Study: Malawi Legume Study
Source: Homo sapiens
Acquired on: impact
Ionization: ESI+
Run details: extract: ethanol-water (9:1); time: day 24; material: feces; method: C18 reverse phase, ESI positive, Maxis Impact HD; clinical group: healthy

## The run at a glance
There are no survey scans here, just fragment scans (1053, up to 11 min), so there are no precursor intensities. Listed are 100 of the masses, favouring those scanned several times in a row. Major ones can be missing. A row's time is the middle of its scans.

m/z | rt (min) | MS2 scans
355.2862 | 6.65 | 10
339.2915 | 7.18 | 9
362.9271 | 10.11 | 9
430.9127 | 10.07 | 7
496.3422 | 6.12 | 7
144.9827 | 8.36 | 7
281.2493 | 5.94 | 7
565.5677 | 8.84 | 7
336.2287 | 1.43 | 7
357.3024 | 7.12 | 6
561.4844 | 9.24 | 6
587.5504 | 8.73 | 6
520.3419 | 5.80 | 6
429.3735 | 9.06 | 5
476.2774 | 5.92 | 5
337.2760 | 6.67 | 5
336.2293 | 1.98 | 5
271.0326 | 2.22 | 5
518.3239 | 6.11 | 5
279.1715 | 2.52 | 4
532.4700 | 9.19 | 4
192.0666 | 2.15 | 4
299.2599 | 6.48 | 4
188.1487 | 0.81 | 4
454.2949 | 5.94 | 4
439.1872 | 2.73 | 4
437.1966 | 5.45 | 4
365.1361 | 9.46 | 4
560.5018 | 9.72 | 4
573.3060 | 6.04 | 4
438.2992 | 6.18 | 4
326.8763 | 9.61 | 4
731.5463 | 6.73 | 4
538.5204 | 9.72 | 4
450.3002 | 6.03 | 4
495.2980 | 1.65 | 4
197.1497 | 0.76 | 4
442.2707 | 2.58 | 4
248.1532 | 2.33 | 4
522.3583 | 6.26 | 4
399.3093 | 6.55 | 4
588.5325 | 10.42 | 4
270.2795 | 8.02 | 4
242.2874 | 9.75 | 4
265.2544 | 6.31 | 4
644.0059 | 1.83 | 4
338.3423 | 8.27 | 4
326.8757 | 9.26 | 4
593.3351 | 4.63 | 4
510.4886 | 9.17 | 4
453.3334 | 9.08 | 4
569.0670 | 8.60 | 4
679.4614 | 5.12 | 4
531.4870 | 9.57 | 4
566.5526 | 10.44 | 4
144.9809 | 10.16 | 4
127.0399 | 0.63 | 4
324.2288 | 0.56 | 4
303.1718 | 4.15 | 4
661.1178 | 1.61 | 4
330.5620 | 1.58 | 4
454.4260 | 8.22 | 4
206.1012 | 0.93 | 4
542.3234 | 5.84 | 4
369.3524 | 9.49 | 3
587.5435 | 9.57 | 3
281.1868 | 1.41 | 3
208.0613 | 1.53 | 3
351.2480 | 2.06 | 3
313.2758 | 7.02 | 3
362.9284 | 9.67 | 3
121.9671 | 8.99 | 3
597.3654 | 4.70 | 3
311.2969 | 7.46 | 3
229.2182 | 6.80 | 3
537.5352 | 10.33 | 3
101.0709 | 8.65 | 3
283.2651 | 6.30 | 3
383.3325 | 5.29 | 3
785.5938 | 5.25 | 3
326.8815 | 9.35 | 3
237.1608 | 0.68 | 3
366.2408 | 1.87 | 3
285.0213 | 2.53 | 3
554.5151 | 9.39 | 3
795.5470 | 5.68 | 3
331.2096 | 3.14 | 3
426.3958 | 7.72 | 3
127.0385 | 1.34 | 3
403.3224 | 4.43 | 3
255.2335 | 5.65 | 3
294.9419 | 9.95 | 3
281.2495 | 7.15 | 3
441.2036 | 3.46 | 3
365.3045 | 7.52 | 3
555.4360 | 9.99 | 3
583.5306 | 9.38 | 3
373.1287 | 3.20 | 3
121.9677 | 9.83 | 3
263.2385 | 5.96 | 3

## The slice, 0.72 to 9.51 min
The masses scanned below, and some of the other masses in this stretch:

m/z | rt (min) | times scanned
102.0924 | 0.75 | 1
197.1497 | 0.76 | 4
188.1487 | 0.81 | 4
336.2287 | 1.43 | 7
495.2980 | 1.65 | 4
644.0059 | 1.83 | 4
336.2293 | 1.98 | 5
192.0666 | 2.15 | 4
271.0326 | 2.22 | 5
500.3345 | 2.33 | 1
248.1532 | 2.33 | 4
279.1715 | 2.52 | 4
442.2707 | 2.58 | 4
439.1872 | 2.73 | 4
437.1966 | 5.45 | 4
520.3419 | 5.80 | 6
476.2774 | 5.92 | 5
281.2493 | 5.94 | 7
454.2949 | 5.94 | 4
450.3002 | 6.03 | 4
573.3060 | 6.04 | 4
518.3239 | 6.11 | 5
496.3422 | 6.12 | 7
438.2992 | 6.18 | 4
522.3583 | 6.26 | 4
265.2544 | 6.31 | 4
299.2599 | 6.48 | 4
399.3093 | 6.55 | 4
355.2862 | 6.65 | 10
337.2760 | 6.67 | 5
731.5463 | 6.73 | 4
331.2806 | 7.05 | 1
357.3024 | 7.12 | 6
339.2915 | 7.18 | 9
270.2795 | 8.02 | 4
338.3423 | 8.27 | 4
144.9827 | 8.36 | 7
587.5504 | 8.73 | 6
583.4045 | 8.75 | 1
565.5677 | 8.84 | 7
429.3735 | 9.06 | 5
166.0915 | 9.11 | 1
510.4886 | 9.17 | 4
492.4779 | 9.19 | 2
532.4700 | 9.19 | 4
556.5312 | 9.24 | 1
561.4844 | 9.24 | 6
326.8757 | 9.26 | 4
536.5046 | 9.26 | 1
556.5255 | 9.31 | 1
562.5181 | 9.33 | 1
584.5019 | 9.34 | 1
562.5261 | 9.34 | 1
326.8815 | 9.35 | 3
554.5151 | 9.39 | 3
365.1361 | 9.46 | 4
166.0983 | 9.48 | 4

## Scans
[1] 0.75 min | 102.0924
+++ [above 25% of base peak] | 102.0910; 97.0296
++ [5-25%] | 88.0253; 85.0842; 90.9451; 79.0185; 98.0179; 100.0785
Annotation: Ion formula probably C5H12NO+. A better scan would help confirm this.

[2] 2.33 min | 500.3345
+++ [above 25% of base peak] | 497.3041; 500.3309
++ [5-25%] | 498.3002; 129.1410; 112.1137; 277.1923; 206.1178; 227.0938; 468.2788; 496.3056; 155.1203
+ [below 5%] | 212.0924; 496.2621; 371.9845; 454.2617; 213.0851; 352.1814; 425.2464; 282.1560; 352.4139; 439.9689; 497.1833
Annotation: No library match. No formula scored well. By mass alone: 155.1203 C8H15N2O+, 129.1410 C7H17N2+, 112.1137 C7H14N+.

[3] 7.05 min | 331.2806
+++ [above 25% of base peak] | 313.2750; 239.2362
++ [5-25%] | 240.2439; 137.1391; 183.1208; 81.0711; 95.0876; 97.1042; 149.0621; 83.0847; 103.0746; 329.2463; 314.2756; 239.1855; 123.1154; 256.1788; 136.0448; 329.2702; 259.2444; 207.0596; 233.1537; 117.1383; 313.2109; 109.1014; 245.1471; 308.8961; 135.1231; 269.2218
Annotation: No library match. No formula scored well. By mass alone: 117.1383 C6H17N2+, 95.0876 C7H11+, 83.0847 C6H11+, 81.0711 C6H9+.

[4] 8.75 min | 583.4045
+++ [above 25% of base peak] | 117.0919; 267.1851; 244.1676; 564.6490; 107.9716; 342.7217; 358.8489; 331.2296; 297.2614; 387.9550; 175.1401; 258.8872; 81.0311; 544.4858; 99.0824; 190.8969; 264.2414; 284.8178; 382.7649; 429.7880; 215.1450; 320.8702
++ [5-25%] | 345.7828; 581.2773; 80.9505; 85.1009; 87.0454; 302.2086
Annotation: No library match. No formula scored well. By mass alone: 99.0824 C6H11O+, 87.0454 C4H7O2+, 85.1009 C6H13+.

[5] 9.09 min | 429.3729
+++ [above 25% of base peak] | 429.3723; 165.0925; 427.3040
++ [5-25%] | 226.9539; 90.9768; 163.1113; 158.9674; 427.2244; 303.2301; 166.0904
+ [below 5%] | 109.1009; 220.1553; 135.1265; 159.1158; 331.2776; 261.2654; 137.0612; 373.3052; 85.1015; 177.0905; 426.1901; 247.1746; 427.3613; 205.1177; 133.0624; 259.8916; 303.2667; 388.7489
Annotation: The ion is C29H49O2+. A better scan would help confirm this.

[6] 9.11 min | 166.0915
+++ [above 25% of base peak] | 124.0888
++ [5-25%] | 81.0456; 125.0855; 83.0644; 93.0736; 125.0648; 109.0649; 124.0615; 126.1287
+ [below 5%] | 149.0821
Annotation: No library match. No formula scored well.

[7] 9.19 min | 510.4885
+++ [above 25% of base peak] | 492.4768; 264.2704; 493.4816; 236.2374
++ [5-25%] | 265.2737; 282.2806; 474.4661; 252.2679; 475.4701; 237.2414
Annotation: Cer 18:1;O2/14:0, C32H63NO3, [M+H]+; ceramide by its class-specific fragments.

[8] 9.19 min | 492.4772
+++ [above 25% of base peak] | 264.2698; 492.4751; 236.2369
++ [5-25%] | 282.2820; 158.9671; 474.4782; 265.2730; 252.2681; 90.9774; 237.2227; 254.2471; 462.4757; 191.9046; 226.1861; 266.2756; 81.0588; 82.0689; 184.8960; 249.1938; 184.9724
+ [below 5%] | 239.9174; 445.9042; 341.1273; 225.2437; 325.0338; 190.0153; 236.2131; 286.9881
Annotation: Comes out with scan 7, and the two masses fit one molecule, C32H63NO3, as [M+H]+ there and [M+H-H2O]+ here. That would make the ion C32H62NO2+.

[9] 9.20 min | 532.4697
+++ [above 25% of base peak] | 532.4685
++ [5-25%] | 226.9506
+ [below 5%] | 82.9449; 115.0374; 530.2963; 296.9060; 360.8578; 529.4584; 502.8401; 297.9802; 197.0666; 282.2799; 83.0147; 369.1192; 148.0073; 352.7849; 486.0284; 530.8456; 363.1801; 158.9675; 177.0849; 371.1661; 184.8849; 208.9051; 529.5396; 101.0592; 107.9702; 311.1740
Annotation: Comes out with scan 7, and together they fit one molecule, C32H63NO3, as [M+H]+ there and [M+Na]+ here. The ion is then C32H63NNaO3+.

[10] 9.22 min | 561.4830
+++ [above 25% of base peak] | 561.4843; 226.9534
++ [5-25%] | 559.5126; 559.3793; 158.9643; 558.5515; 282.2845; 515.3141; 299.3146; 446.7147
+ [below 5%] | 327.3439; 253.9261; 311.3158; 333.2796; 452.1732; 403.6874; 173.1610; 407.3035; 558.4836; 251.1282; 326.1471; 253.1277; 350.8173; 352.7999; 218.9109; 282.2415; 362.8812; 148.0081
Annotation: Ion formula probably C34H66NaO4+. This ion alone may not settle the call.

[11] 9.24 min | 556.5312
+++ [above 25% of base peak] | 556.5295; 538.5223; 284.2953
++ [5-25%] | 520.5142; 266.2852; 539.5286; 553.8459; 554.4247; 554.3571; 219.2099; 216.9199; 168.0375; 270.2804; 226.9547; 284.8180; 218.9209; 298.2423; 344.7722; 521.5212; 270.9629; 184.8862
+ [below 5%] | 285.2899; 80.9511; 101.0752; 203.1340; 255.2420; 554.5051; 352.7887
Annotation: Fragments: 538.5223 C34H68NO3+, 520.5142 C34H66NO2+, 284.2953 C18H38NO+, 270.2804 C17H36NO+, 266.2852 C18H36N+, 219.2099 C16H27+. A weak lead: Cer 34:0;O3, C34H69NO4, [M+H]+. (p = 0.59)

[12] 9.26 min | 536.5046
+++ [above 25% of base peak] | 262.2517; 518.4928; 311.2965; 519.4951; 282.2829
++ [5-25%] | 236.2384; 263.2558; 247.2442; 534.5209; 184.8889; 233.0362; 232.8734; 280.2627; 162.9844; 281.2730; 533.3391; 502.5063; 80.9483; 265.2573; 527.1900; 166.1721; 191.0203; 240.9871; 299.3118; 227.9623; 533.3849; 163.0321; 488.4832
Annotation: Assigned ions: 518.4928 C34H64NO2+, 311.2965 C20H39O2+. The ion is C34H66NO3+.

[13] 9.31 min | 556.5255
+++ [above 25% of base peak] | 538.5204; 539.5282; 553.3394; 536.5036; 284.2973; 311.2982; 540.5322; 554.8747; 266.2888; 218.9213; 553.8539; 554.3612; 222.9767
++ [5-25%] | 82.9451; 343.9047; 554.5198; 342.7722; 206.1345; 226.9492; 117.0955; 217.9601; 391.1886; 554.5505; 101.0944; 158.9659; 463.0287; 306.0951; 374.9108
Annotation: Ion formula probably C34H68NO4+. What was isolated is the M+2 isotope of that ion.

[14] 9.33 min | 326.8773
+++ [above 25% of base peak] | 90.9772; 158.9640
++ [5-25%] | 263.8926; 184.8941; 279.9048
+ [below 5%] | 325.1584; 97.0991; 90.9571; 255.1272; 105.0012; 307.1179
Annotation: Probably not a sample metabolite as such: salt cluster ion, C2H4O4Cl2F3Na3K+. A better scan would help confirm this. (p = 0.93)

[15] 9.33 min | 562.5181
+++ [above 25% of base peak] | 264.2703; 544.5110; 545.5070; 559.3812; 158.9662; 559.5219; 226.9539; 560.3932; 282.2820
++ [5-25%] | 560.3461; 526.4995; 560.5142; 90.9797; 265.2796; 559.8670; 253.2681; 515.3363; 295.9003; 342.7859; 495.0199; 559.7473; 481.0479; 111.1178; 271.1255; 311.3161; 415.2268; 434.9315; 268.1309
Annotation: Likely the lipid Cer 36:3;O2 (C36H67NO3, [M+H]+).

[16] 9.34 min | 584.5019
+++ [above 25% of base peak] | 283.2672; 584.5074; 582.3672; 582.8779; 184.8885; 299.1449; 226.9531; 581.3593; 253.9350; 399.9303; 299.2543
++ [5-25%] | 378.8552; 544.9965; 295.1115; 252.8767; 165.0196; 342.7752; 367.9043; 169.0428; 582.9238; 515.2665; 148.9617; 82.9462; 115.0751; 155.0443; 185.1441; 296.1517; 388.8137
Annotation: Elutes with scan 15, and together they fit one molecule, C36H67NO3, as [M+H]+ there and [M+Na]+ here. So this ion is probably C36H67NNaO3+.

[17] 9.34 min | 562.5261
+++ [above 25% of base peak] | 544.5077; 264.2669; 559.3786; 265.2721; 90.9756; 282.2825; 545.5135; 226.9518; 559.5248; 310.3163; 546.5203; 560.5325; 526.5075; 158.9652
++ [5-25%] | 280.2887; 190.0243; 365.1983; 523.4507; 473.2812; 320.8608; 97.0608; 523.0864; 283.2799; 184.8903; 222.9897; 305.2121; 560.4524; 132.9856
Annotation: Ion formula probably C36H68NO3+. A better scan would help confirm this.

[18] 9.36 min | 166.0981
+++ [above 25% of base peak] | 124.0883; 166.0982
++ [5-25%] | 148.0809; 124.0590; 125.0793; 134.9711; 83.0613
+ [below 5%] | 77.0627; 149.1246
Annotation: C8H12N3O+; most likely C8H11N3O as [M+H]+. No structure assigned. A better scan would help confirm this. (p = 0.93).
Chance of each structure for C8H11N3O [M+H]+: N-(2,5-dimethylpyrimidin-4-yl)acetamide, CC(=O)Nc1nc(C)ncc1C (in silico), p=7%; N-(2,6-dimethylpyrimidin-4-yl)acetamide, CC(=O)Nc1cc(C)nc(C)n1 (in silico), p=6%; N-(4,6-dimethylpyrimidin-2-yl)acetamide, CC(=O)Nc1nc(C)cc(C)n1, p=5%; other, p=82%

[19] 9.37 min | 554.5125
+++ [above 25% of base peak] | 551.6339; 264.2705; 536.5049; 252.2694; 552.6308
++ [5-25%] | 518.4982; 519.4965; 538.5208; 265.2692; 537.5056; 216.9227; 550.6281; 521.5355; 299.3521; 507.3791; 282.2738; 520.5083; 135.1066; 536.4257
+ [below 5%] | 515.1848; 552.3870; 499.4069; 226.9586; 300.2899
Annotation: The ion is C34H68NO4+.

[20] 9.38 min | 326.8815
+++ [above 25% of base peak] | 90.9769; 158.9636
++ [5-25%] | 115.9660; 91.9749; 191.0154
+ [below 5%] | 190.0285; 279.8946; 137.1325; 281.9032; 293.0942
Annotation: Reads as inorganic or metal-containing ion. (p = 0.80)

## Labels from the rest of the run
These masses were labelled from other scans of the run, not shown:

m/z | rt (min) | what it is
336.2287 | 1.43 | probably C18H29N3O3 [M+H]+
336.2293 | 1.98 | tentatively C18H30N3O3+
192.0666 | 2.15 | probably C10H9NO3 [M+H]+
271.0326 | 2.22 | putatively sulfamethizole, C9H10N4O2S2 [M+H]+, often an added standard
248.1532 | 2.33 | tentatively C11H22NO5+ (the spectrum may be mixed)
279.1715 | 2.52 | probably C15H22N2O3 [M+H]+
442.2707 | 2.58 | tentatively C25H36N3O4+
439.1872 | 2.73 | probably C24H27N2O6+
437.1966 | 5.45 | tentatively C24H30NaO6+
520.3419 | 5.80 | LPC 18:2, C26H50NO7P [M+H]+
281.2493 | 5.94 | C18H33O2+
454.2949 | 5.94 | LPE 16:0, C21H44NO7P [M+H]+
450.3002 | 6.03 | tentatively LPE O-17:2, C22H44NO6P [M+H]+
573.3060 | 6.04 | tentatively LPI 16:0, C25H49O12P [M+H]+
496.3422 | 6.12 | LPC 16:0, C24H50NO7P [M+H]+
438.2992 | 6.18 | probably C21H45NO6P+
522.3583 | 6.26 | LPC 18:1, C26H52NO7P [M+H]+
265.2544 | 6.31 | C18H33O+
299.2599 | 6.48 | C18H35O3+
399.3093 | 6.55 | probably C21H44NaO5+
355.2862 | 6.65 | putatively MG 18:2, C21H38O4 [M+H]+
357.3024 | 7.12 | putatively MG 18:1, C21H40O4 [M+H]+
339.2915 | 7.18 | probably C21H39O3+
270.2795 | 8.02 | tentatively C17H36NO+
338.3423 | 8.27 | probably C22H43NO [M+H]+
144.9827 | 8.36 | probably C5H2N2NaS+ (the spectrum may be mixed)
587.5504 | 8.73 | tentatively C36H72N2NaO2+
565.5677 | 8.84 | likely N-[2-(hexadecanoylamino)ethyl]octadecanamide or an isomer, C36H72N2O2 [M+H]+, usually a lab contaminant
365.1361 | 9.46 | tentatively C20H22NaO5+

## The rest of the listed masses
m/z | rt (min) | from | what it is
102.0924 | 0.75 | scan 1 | tentatively C5H12NO+
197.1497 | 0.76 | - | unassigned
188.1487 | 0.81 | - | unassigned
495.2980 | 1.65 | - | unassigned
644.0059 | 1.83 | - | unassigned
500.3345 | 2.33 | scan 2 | unassigned
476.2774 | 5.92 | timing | probably [M+Na]+ of the molecule that gives 454.2949 (LPE 16:0)
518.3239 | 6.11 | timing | probably [M+Na]+ of the molecule that gives 496.3422 (LPC 16:0)
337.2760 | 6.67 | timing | probably [M+H-H2O]+ of the molecule that gives 355.2862 (putatively MG 18:2)
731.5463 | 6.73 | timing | probably [2M+Na]+ of the molecule that gives 355.2862 (putatively MG 18:2)
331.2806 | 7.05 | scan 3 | unassigned
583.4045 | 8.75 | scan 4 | unassigned
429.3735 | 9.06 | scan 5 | probably C29H49O2+
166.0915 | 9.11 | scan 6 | unassigned
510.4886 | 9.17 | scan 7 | Cer 18:1;O2/14:0, C32H63NO3 [M+H]+
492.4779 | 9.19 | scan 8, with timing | probably [M+H-H2O]+ of the molecule that gives 510.4886 (Cer 18:1;O2/14:0)
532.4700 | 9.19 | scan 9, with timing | probably [M+Na]+ of the molecule that gives 510.4886 (Cer 18:1;O2/14:0)
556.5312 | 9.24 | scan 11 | tentatively Cer 34:0;O3, C34H69NO4 [M+H]+
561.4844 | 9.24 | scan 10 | tentatively C34H66NaO4+
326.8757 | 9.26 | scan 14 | probably a salt cluster ion
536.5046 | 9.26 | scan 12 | probably C34H66NO3+
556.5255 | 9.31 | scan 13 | perhaps an isotope peak of C34H68NO4+
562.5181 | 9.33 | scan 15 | likely Cer 36:3;O2, C36H67NO3 [M+H]+
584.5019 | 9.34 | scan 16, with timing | probably [M+Na]+ of the molecule that gives 562.5181 (likely Cer 36:3;O2)
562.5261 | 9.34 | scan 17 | tentatively C36H68NO3+
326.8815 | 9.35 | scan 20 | probably an inorganic or metal-containing ion
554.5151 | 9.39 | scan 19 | probably C34H68NO4+
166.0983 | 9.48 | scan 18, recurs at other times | probably C8H11N3O [M+H]+ (perhaps background, or a peak's tail)

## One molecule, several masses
- At 5.94 min, 2 masses probably come from one molecule, LPE 16:0 (C21H44NO7P): 454.2949 [M+H]+ and 476.2774 [M+Na]+.
- At 6.12 min, 2 masses probably come from one molecule, LPC 16:0 (C24H50NO7P): 496.3422 [M+H]+ and 518.3239 [M+Na]+.
- At 6.65 min, 3 masses probably come from one molecule, putatively MG 18:2 (C21H38O4): 355.2862 [M+H]+, 337.2760 [M+H-H2O]+ and 731.5463 [2M+Na]+.
- At 9.17 min, 3 masses probably come from one molecule, Cer 18:1;O2/14:0 (C32H63NO3): 510.4886 [M+H]+, 532.4700 [M+Na]+ and 492.4779 [M+H-H2O]+.
- At 9.33 min, 2 masses probably come from one molecule, likely Cer 36:3;O2 (C36H67NO3): 562.5181 [M+H]+ and 584.5019 [M+Na]+.